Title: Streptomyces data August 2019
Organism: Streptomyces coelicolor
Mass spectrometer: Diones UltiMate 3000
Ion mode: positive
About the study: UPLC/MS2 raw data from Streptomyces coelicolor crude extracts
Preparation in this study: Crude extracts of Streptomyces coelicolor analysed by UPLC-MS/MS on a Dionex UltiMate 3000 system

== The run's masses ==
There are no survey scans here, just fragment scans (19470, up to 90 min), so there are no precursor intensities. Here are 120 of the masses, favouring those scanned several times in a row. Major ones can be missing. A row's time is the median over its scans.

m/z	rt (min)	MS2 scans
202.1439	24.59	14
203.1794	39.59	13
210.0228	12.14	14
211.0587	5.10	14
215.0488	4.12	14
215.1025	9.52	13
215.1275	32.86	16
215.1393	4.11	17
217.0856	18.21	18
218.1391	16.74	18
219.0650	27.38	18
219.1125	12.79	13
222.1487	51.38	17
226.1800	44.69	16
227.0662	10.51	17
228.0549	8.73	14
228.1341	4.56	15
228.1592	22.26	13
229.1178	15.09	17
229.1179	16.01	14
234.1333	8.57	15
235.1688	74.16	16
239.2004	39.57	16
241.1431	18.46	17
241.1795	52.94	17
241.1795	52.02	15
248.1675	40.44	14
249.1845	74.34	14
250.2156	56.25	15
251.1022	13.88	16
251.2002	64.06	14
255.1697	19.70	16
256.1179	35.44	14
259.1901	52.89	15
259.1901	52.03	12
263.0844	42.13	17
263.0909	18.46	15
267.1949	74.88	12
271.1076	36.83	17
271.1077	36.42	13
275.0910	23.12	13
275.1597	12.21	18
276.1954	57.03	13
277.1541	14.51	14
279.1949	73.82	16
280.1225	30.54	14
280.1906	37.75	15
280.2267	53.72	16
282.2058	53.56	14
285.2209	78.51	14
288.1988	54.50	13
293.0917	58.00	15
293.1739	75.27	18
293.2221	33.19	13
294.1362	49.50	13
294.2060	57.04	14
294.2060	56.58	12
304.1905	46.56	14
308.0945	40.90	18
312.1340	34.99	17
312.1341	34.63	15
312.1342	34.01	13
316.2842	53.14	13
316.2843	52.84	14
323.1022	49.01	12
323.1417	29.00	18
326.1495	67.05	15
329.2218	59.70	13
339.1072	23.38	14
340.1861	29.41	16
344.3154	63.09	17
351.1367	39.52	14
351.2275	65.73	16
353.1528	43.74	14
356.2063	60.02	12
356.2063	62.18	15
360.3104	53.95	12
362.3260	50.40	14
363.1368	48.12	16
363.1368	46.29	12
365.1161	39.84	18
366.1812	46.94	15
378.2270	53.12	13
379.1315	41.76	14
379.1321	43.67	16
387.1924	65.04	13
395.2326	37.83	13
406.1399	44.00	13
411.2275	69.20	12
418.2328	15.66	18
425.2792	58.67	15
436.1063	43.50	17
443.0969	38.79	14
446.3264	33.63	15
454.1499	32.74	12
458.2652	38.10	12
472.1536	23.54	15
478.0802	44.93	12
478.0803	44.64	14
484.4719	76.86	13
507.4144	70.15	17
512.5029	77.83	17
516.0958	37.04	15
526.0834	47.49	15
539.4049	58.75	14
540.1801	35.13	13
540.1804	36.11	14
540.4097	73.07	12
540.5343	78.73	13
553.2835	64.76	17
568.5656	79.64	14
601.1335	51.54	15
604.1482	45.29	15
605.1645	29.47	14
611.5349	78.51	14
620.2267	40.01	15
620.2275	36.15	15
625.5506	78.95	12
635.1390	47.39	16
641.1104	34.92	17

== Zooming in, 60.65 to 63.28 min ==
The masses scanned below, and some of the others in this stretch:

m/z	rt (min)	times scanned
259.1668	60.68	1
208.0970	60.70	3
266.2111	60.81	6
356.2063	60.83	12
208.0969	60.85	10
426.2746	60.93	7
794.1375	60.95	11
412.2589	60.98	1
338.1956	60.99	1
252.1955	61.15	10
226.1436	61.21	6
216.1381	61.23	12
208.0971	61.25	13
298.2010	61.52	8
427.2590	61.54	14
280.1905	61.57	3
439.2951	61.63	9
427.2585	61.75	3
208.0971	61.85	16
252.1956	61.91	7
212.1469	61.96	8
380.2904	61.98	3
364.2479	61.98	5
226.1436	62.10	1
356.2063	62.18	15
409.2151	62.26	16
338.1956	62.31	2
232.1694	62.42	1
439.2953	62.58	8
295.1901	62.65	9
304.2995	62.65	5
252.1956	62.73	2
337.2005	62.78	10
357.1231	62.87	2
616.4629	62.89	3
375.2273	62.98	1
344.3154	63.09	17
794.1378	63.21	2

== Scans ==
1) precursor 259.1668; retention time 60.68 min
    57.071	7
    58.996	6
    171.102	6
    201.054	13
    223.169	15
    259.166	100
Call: Ion formula probably C15H24NaO2+.

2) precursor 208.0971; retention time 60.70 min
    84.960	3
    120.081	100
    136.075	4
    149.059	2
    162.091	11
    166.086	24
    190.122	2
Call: Neutral formula C11H13NO3 ([M+H]+); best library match N-acetylphenylalanine, SMILES CC(=O)NC(Cc1ccccc1)C(=O)O.
Assigned peaks:
  120.081 C8H10N+ phenylalanine immonium
  149.059 C9H9O2+ (*C(Cc1ccccc1)C(=O)O)
  162.091 C10H12NO+ (loss of CH2O2)
  166.086 C9H12NO2+ (loss of C2H2O)

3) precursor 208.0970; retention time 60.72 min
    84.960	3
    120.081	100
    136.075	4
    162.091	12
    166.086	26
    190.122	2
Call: [M+H]+, C11H13NO3, CC(=O)NC(Cc1ccccc1)C(=O)O, N-acetylphenylalanine [level 2].
Assigned peaks:
  120.081 C8H10N+ phenylalanine immonium
  162.091 C10H12NO+ (loss of CH2O2)
  166.086 C9H12NO2+ (loss of C2H2O)

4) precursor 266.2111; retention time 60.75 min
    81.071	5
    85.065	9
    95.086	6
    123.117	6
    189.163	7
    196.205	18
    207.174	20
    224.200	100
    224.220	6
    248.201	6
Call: Composition C16H28NO2+; not identified further.
Assigned peaks:
  81.071 C6H9+
  85.065 C5H9O+
  95.086 C7H11+
  123.117 C9H15+
  189.163 C14H21+ (loss of C2H7NO2)
  196.205 C13H26N+ (loss of C3H2O2)
  207.174 C14H23O+ (loss of C2H5NO)
  224.200 C14H26NO+ (loss of C2H2O)
  248.201 C16H26NO+ (loss of H2O)

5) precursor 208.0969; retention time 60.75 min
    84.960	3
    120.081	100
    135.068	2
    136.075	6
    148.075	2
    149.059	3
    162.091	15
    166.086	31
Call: [M+H]+ of N-acetylphenylalanine (C11H13NO3); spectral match. CC(=O)NC(Cc1ccccc1)C(=O)O.
Assigned peaks:
  120.081 C8H10N+ phenylalanine immonium
  149.059 C9H9O2+ (*C(Cc1ccccc1)C(=O)O)
  162.091 C10H12NO+ (loss of CH2O2)
  166.086 C9H12NO2+ (loss of C2H2O)

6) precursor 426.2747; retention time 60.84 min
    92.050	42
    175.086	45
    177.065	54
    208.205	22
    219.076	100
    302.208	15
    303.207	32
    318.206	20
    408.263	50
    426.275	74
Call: Formula candidates: C25H36N3O3+, score 0.85. If right, neutral C25H35N3O3, [M+H]+. Under C25H36N3O3+: peaks explained: 408.263 C25H34N3O2+, 318.206 C19H28NO3+, 303.207 C18H27N2O2+, 219.076 C11H11N2O3+, 208.205 C14H26N+, 177.065 C9H9N2O2+, 175.086 C10H11N2O+, 92.050 C6H6N+. Neutral losses: H2O to 408.263.

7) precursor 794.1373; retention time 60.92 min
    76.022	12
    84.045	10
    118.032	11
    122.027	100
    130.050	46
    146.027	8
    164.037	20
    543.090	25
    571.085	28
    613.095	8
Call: Ion C37H32NO17S+, likely [M+H]+ of C37H31NO17S; structure open.
Assigned peaks:
  76.022 C2H6NS+
  84.045 C4H6NO+
  118.032 C4H8NOS+
  122.027 C3H8NO2S+
  130.050 C5H8NO3+
  146.027 C5H8NO2S+
  164.037 C5H10NO3S+
  543.090 C29H19O11+

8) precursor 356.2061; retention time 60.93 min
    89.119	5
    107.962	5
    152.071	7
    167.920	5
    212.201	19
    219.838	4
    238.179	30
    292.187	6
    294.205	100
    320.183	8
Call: Ion C18H30NO6+, likely [M+H]+ of C18H29NO6; structure open.
Assigned peaks:
  152.071 C8H10NO2+
  212.201 C13H26NO+
  238.179 C14H24NO2+
  294.205 C17H28NO3+ (loss of CH2O3)
  320.183 C18H26NO4+ (loss of 2 H2O)

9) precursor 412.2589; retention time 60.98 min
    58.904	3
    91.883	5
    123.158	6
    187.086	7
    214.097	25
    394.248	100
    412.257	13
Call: Formula candidates: C24H34N3O3+, score 0.81. If right, neutral C24H33N3O3, [M+H]+. Under C24H34N3O3+: fragment formulas: 394.248 C24H32N3O2+, 214.097 C12H12N3O+, 187.086 C11H11N2O+. Neutral losses: H2O to 394.248.

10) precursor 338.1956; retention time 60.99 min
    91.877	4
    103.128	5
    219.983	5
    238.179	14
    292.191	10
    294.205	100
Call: Composition C18H28NO5+; not identified further.
Assigned peaks:
  238.179 C14H24NO2+
  292.191 C17H26NO3+ (loss of CH2O2)
  294.205 C17H28NO3+ (loss of CO2)

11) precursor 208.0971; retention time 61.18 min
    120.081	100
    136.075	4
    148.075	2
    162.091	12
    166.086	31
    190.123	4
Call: Tentatively N-acetylphenylalanine, CC(=O)NC(Cc1ccccc1)C(=O)O (C11H13NO3, [M+H]+). Likely class: Carboxylic acids and derivatives.
Ranked candidates for C11H13NO3 [M+H]+:
  N-acetylphenylalanine, CC(=O)NC(Cc1ccccc1)C(=O)O, p=61%
  other, p=39%
Assigned peaks:
  120.081 C8H10N+ (loss of C3H4O3)
  162.091 C10H12NO+ (loss of CH2O2)
  166.086 C9H12NO2+ (loss of C2H2O)

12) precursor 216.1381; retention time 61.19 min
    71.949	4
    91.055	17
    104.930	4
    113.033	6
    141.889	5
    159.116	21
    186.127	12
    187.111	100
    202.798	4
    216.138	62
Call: Ion C14H18NO+, likely [M+H]+ of C14H17NO; structure open.
Assigned peaks:
  91.055 C7H7+
  159.116 C12H15+ (loss of C2H3NO)
  186.127 C13H16N+ (loss of CH2O)
  187.111 C13H15O+ (loss of CH3N)
  216.138 precursor

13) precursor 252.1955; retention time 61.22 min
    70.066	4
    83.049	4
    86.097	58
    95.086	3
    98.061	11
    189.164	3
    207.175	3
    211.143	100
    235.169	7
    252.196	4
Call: Composition C15H26NO2+; not identified further. Much of the strong signal is not assigned to this ion.

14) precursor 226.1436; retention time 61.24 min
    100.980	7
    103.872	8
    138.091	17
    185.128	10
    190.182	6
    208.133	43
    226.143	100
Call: Ion formula probably C12H20NO3+. The call may need more than this one scan.
Assigned peaks:
  138.091 C8H12NO+ (loss of C4H8O2)
  208.133 C12H18NO2+ (loss of H2O)
  226.143 precursor

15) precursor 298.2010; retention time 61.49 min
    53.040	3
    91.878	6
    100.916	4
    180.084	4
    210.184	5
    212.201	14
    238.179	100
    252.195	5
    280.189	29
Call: Ion C16H28NO4+, likely [M+H]+ of C16H27NO4; structure open.
Assigned peaks:
  210.184 C13H24NO+ (loss of C3H4O3)
  212.201 C13H26NO+ (loss of C3H2O3)
  238.179 C14H24NO2+ (loss of C2H4O2)
  252.195 C15H26NO2+ (loss of CH2O2)
  280.189 C16H26NO3+ (loss of H2O)

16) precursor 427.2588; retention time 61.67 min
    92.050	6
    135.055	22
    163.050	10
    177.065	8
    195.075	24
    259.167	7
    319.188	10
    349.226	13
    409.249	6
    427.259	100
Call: Ion C25H35N2O4+, likely [M+H]+ of C25H34N2O4; structure open.
Assigned peaks:
  92.050 C6H6N+
  135.055 C7H7N2O+
  163.050 C8H7N2O2+
  177.065 C9H9N2O2+
  195.075 C9H11N2O3+
  319.188 C19H27O4+
  349.226 C23H29N2O+ (loss of C2H6O3)
  409.249 C25H33N2O3+ (loss of H2O)
  427.259 precursor

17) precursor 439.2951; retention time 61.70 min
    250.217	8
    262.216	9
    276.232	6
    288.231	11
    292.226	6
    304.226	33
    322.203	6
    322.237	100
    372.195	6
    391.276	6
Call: Ion formula probably C27H39N2O3+.
Assigned peaks:
  250.217 C16H28NO+
  262.216 C17H28NO+
  276.232 C18H30NO+
  288.231 C19H30NO+
  292.226 C18H30NO2+
  304.226 C19H30NO2+
  322.237 C19H32NO3+
  391.276 C26H35N2O+ (loss of CH4O2)

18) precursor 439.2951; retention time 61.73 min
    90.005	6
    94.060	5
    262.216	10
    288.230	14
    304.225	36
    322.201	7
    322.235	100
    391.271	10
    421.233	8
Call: Ion formula probably C27H39N2O3+.
Assigned peaks:
  262.216 C17H28NO+
  288.230 C19H30NO+
  304.225 C19H30NO2+
  322.235 C19H32NO3+

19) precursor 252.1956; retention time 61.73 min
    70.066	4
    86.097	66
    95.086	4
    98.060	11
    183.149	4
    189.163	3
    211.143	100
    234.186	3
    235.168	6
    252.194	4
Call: Composition C15H26NO2+; not identified further. Much of the strong signal is not assigned to this ion.

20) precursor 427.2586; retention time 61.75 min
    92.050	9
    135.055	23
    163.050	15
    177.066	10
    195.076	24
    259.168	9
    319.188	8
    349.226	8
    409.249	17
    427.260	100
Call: Ion C25H35N2O4+, likely [M+H]+ of C25H34N2O4; structure open.
Assigned peaks:
  92.050 C6H6N+
  135.055 C7H7N2O+
  163.050 C8H7N2O2+
  177.066 C9H9N2O2+
  195.076 C9H11N2O3+
  259.168 C17H23O2+
  319.188 C19H27O4+
  349.226 C23H29N2O+ (loss of C2H6O3)
  409.249 C25H33N2O3+ (loss of H2O)
  427.260 precursor

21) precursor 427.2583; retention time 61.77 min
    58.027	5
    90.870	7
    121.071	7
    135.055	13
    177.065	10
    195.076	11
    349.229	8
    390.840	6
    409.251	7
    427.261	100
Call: Composition C25H35N2O4+; not identified further. A better scan would help confirm this.

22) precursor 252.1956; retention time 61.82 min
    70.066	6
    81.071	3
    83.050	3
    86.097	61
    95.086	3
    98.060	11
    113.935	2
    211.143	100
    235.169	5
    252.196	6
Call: Composition C15H26NO2+; not identified further. Much of the strong signal is not assigned to this ion.

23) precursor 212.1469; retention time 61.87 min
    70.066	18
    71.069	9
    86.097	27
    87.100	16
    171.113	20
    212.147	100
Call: Ion formula probably C12H22NS+.

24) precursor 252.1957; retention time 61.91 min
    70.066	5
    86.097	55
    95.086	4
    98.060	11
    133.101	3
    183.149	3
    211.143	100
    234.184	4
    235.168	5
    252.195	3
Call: Composition C15H26NO2+; not identified further. Much of the strong signal is not assigned to this ion.

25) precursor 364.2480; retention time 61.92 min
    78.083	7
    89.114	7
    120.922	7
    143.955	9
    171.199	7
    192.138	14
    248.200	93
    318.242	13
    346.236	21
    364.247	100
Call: Ion C21H34NO4+, likely [M+H]+ of C21H33NO4; structure open.
Assigned peaks:
  192.138 C12H18NO+
  248.200 C16H26NO+
  318.242 C20H32NO2+ (loss of CH2O2)
  346.236 C21H32NO3+ (loss of H2O)
  364.247 precursor

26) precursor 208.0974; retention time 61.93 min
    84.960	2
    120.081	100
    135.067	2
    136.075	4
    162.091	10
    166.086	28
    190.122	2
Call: Tentatively N-acetylphenylalanine, CC(=O)NC(Cc1ccccc1)C(=O)O (C11H13NO3, [M+H]+).
Ranked candidates for C11H13NO3 [M+H]+:
  N-acetylphenylalanine, CC(=O)NC(Cc1ccccc1)C(=O)O, p=61%
  other, p=39%
Assigned peaks:
  120.081 C8H10N+ (loss of C3H4O3)
  162.091 C10H12NO+ (loss of CH2O2)
  166.086 C9H12NO2+ (loss of C2H2O)

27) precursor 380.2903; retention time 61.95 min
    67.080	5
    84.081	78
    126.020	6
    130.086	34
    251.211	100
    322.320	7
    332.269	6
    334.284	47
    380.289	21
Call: Ion C21H38N3O3+, likely [M+H]+ of C21H37N3O3; structure open.
Ranked candidates for C21H37N3O3 [M+H]+:
  NC(CCCCNC(=O)CCCCCCCCCCn1cccc1)C(=O)O (in silico), p=15%
  CC1(C)NC2CCC(C2)C(=O)C2(NCCCCC(N)C(=O)O)CCCC1C2, p=4%
  His-C15:0, CCCCCCCCCCCCCCC(=O)NC(Cc1ncc[nH]1)C(=O)O, p=4%
  NCCCCC(NC(=O)CCCCCCCCCCn1cccc1)C(=O)O (in silico), p=3%
  other, p=74%
Assigned peaks:
  84.081 C5H10N+
  130.086 C6H12NO2+
  251.211 C15H27N2O+
  332.269 C20H34N3O+ (loss of CH4O2)
  334.284 C20H36N3O+ (loss of CH2O2)
  380.289 precursor

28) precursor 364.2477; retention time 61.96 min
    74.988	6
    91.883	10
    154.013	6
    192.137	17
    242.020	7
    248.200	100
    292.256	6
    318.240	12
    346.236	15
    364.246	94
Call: Ion C21H34NO4+, likely [M+H]+ of C21H33NO4; structure open.
Assigned peaks:
  154.013 C6H4NO4+
  192.137 C12H18NO+
  248.200 C16H26NO+
  318.240 C20H32NO2+ (loss of CH2O2)
  346.236 C21H32NO3+ (loss of H2O)
  364.246 precursor

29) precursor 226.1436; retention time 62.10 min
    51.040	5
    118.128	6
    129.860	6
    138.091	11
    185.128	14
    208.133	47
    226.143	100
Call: Ion formula probably C12H20NO3+. The call may need more than this one scan.
Assigned peaks:
  138.091 C8H12NO+ (loss of C4H8O2)
  208.133 C12H18NO2+ (loss of H2O)
  226.143 precursor

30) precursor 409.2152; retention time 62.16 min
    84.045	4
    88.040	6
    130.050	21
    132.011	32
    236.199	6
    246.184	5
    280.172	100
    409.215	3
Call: Ion formula probably C21H33N2O4S+.
Assigned peaks:
  84.045 C4H6NO+
  88.040 C3H6NO2+
  130.050 C5H8NO3+
  132.011 C4H6NO2S+
  236.199 C15H26NO+
  246.184 C16H24NO+
  280.172 C16H26NOS+
  409.215 precursor

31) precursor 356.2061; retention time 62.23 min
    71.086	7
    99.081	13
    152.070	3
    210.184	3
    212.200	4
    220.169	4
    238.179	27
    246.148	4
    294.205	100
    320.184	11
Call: Ion C18H30NO6+, likely [M+H]+ of C18H29NO6; structure open.
Assigned peaks:
  71.086 C5H11+
  99.081 C6H11O+
  212.200 C13H26NO+
  220.169 C14H22NO+
  238.179 C14H24NO2+
  246.148 C15H20NO2+
  294.205 C17H28NO3+ (loss of CH2O3)
  320.184 C18H26NO4+ (loss of 2 H2O)

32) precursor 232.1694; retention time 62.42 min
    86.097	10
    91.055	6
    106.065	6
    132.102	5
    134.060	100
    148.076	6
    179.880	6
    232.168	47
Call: Ion C15H22NO+, likely [M+H]+ of C15H21NO; structure open.
Assigned peaks:
  86.097 C5H12N+
  91.055 C7H7+
  106.065 C7H8N+
  134.060 C8H8NO+ (loss of C7H14)
  148.076 C9H10NO+ (loss of C6H12)
  232.168 precursor

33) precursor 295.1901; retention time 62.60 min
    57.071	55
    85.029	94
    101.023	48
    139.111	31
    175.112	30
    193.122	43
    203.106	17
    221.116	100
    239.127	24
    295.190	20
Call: Ion C17H27O4+, likely [M+H]+ of C17H26O4; structure open.
Assigned peaks:
  57.071 C4H9+
  85.029 C4H5O2+
  101.023 C4H5O3+
  139.111 C9H15O+
  175.112 C12H15O+
  193.122 C12H17O2+
  221.116 C13H17O3+ (loss of C4H10O)
  239.127 C13H19O4+ (loss of C4H8)
  295.190 precursor

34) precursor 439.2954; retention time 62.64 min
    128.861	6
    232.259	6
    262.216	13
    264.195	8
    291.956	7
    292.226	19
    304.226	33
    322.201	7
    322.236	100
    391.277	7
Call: Ion formula probably C27H39N2O3+.
Assigned peaks:
  262.216 C17H28NO+
  264.195 C16H26NO2+
  292.226 C18H30NO2+
  304.226 C19H30NO2+
  322.236 C19H32NO3+

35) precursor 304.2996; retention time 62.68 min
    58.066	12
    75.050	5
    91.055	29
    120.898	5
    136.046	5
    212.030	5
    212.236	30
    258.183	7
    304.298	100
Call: Benzododecinium, CCCCCCCCCCCC[N+](C)(C)Cc1ccccc1 or a close isomer (C21H38N, [M]+).
Ranked candidates for C21H38N [M]+:
  Benzododecinium, CCCCCCCCCCCC[N+](C)(C)Cc1ccccc1, p=46%
  other, p=54%
Assigned peaks:
  58.066 C3H8N+
  91.055 C7H7+
  212.236 C14H30N+ (loss of C7H8)
  304.298 precursor

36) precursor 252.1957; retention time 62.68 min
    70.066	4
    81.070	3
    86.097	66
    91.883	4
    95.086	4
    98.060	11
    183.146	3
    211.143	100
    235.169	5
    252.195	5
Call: Composition C15H26NO2+; not identified further. Much of the strong signal is not assigned to this ion.

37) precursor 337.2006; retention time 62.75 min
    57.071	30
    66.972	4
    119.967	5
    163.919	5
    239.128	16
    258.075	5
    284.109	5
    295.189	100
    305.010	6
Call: Formula candidates: C19H29O5+, score 0.56. If right, neutral C19H28O5, [M+H]+. Under C19H29O5+: fragment formulas: 295.189 C17H27O4+, 239.128 C13H19O4+, 57.071 C4H9+. Neutral losses: C2H2O to 295.189.

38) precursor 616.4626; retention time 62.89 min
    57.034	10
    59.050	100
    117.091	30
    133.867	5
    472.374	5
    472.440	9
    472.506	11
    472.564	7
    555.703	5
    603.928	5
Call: [M+NH4]+ of C30H62O11, probably PPG (10), CC(O)COC(C)COC(C)COC(C)COC(C)COC(C)COC(C)COC(C)COC(C)COC(C)CO.
Ranked candidates for C30H62O11 [M+NH4]+:
  PPG (10), CC(O)COC(C)COC(C)COC(C)COC(C)COC(C)COC(C)COC(C)COC(C)COC(C)CO, p=78%
  CC(O)COC(C)COC(C)COC(C)COC(C)COCC(C)OCC(C)OCC(C)OCC(C)OCC(C)O, p=6%
  other, p=16%
Assigned peaks:
  57.034 C3H5O+
  59.050 C3H7O+
  117.091 C6H13O2+

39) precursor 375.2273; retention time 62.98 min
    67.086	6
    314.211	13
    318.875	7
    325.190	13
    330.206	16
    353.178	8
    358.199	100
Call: Ion C21H31N2O4+, likely [M+H]+ of C21H30N2O4; structure open.
Assigned peaks:
  314.211 C20H28NO2+ (loss of CH3NO2)
  325.190 C20H25N2O2+
  330.206 C20H28NO3+ (loss of CH3NO)
  358.199 C21H28NO4+ (loss of NH3)

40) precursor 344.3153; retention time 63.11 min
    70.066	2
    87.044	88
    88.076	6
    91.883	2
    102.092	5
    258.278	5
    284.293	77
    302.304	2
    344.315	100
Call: Ion C20H42NO3+, likely [M+H]+ of C20H41NO3; structure open.
Ranked candidates for C20H41NO3 [M+H]+:
  CCCCCCCCCCCCCCN(CCO)CCOC(C)=O (in silico), p=19%
  other, p=81%
Assigned peaks:
  87.044 C4H7O2+
  88.076 C4H10NO+
  102.092 C5H12NO+
  258.278 C16H36NO+ (loss of C4H6O2)
  284.293 C18H38NO+ (loss of C2H4O2)
  344.315 precursor

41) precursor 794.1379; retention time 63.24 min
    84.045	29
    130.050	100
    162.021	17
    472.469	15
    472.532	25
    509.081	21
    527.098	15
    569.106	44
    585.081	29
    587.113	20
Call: By mass alone: 130.050 C5H8NO3+, 84.045 C4H6NO+.

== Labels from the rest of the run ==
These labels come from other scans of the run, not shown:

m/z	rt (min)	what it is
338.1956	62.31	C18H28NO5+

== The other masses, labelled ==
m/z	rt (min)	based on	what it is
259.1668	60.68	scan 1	tentatively C15H24NaO2+
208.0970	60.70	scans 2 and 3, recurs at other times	putatively N-acetylphenylalanine, C11H13NO3 [M+H]+ (perhaps background, or a peak's tail)
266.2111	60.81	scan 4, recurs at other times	C16H28NO2+ (perhaps background, or a peak's tail)
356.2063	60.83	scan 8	probably C18H29NO6 [M+H]+
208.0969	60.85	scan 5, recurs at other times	putatively N-acetylphenylalanine, C11H13NO3 [M+H]+ (perhaps background, or a peak's tail)
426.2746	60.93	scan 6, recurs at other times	not assigned (perhaps background, or a peak's tail)
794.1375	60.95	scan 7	probably C37H31NO17S [M+H]+
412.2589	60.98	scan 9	not assigned
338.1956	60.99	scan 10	C18H28NO5+
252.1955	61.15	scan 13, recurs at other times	probably C15H26NO2+ (the spectrum may be mixed) (perhaps background, or a peak's tail)
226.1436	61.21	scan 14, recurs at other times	tentatively C12H20NO3+ (perhaps background, or a peak's tail)
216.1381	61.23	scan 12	probably C14H17NO [M+H]+
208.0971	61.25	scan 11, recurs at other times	tentatively N-acetylphenylalanine, C11H13NO3 [M+H]+ (perhaps background, or a peak's tail)
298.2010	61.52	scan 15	probably C16H27NO4 [M+H]+
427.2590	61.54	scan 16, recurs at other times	probably C25H34N2O4 [M+H]+ (perhaps background, or a peak's tail)
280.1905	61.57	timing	probably [M+H-H2O]+ of the molecule that gives 298.2010 (C16H27NO4)
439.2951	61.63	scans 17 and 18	tentatively C27H39N2O3+
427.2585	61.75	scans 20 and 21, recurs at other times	probably C25H34N2O4 [M+H]+ (perhaps background, or a peak's tail)
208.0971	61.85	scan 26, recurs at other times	tentatively N-acetylphenylalanine, C11H13NO3 [M+H]+ (perhaps background, or a peak's tail)
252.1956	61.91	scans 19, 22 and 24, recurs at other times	probably C15H26NO2+ (the spectrum may be mixed) (perhaps background, or a peak's tail)
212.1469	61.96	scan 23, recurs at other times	tentatively C12H22NS+ (perhaps background, or a peak's tail)
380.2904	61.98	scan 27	probably C21H37N3O3 [M+H]+
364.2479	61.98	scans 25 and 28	probably C21H33NO4 [M+H]+
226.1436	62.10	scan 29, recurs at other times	tentatively C12H20NO3+ (perhaps background, or a peak's tail)
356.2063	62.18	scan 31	probably C18H29NO6 [M+H]+
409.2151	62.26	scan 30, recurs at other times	tentatively C21H33N2O4S+ (perhaps background, or a peak's tail)
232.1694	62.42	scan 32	probably C15H21NO [M+H]+
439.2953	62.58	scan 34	tentatively C27H39N2O3+
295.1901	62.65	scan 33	probably C17H26O4 [M+H]+
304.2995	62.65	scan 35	Benzododecinium or an isomer, C21H38N [M]+, usually a lab contaminant
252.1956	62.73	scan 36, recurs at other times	probably C15H26NO2+ (the spectrum may be mixed) (perhaps background, or a peak's tail)
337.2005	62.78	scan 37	not assigned
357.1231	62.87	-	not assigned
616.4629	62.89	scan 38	likely PPG (10), C30H62O11 [M+NH4]+, usually a lab contaminant
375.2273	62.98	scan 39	probably C21H30N2O4 [M+H]+
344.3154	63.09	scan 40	probably C20H41NO3 [M+H]+
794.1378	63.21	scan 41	not assigned

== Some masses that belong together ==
- At 61.52 min, 2 masses probably come from one molecule, C16H27NO4: 298.2010 [M+H]+ and 280.1905 [M+H-H2O]+.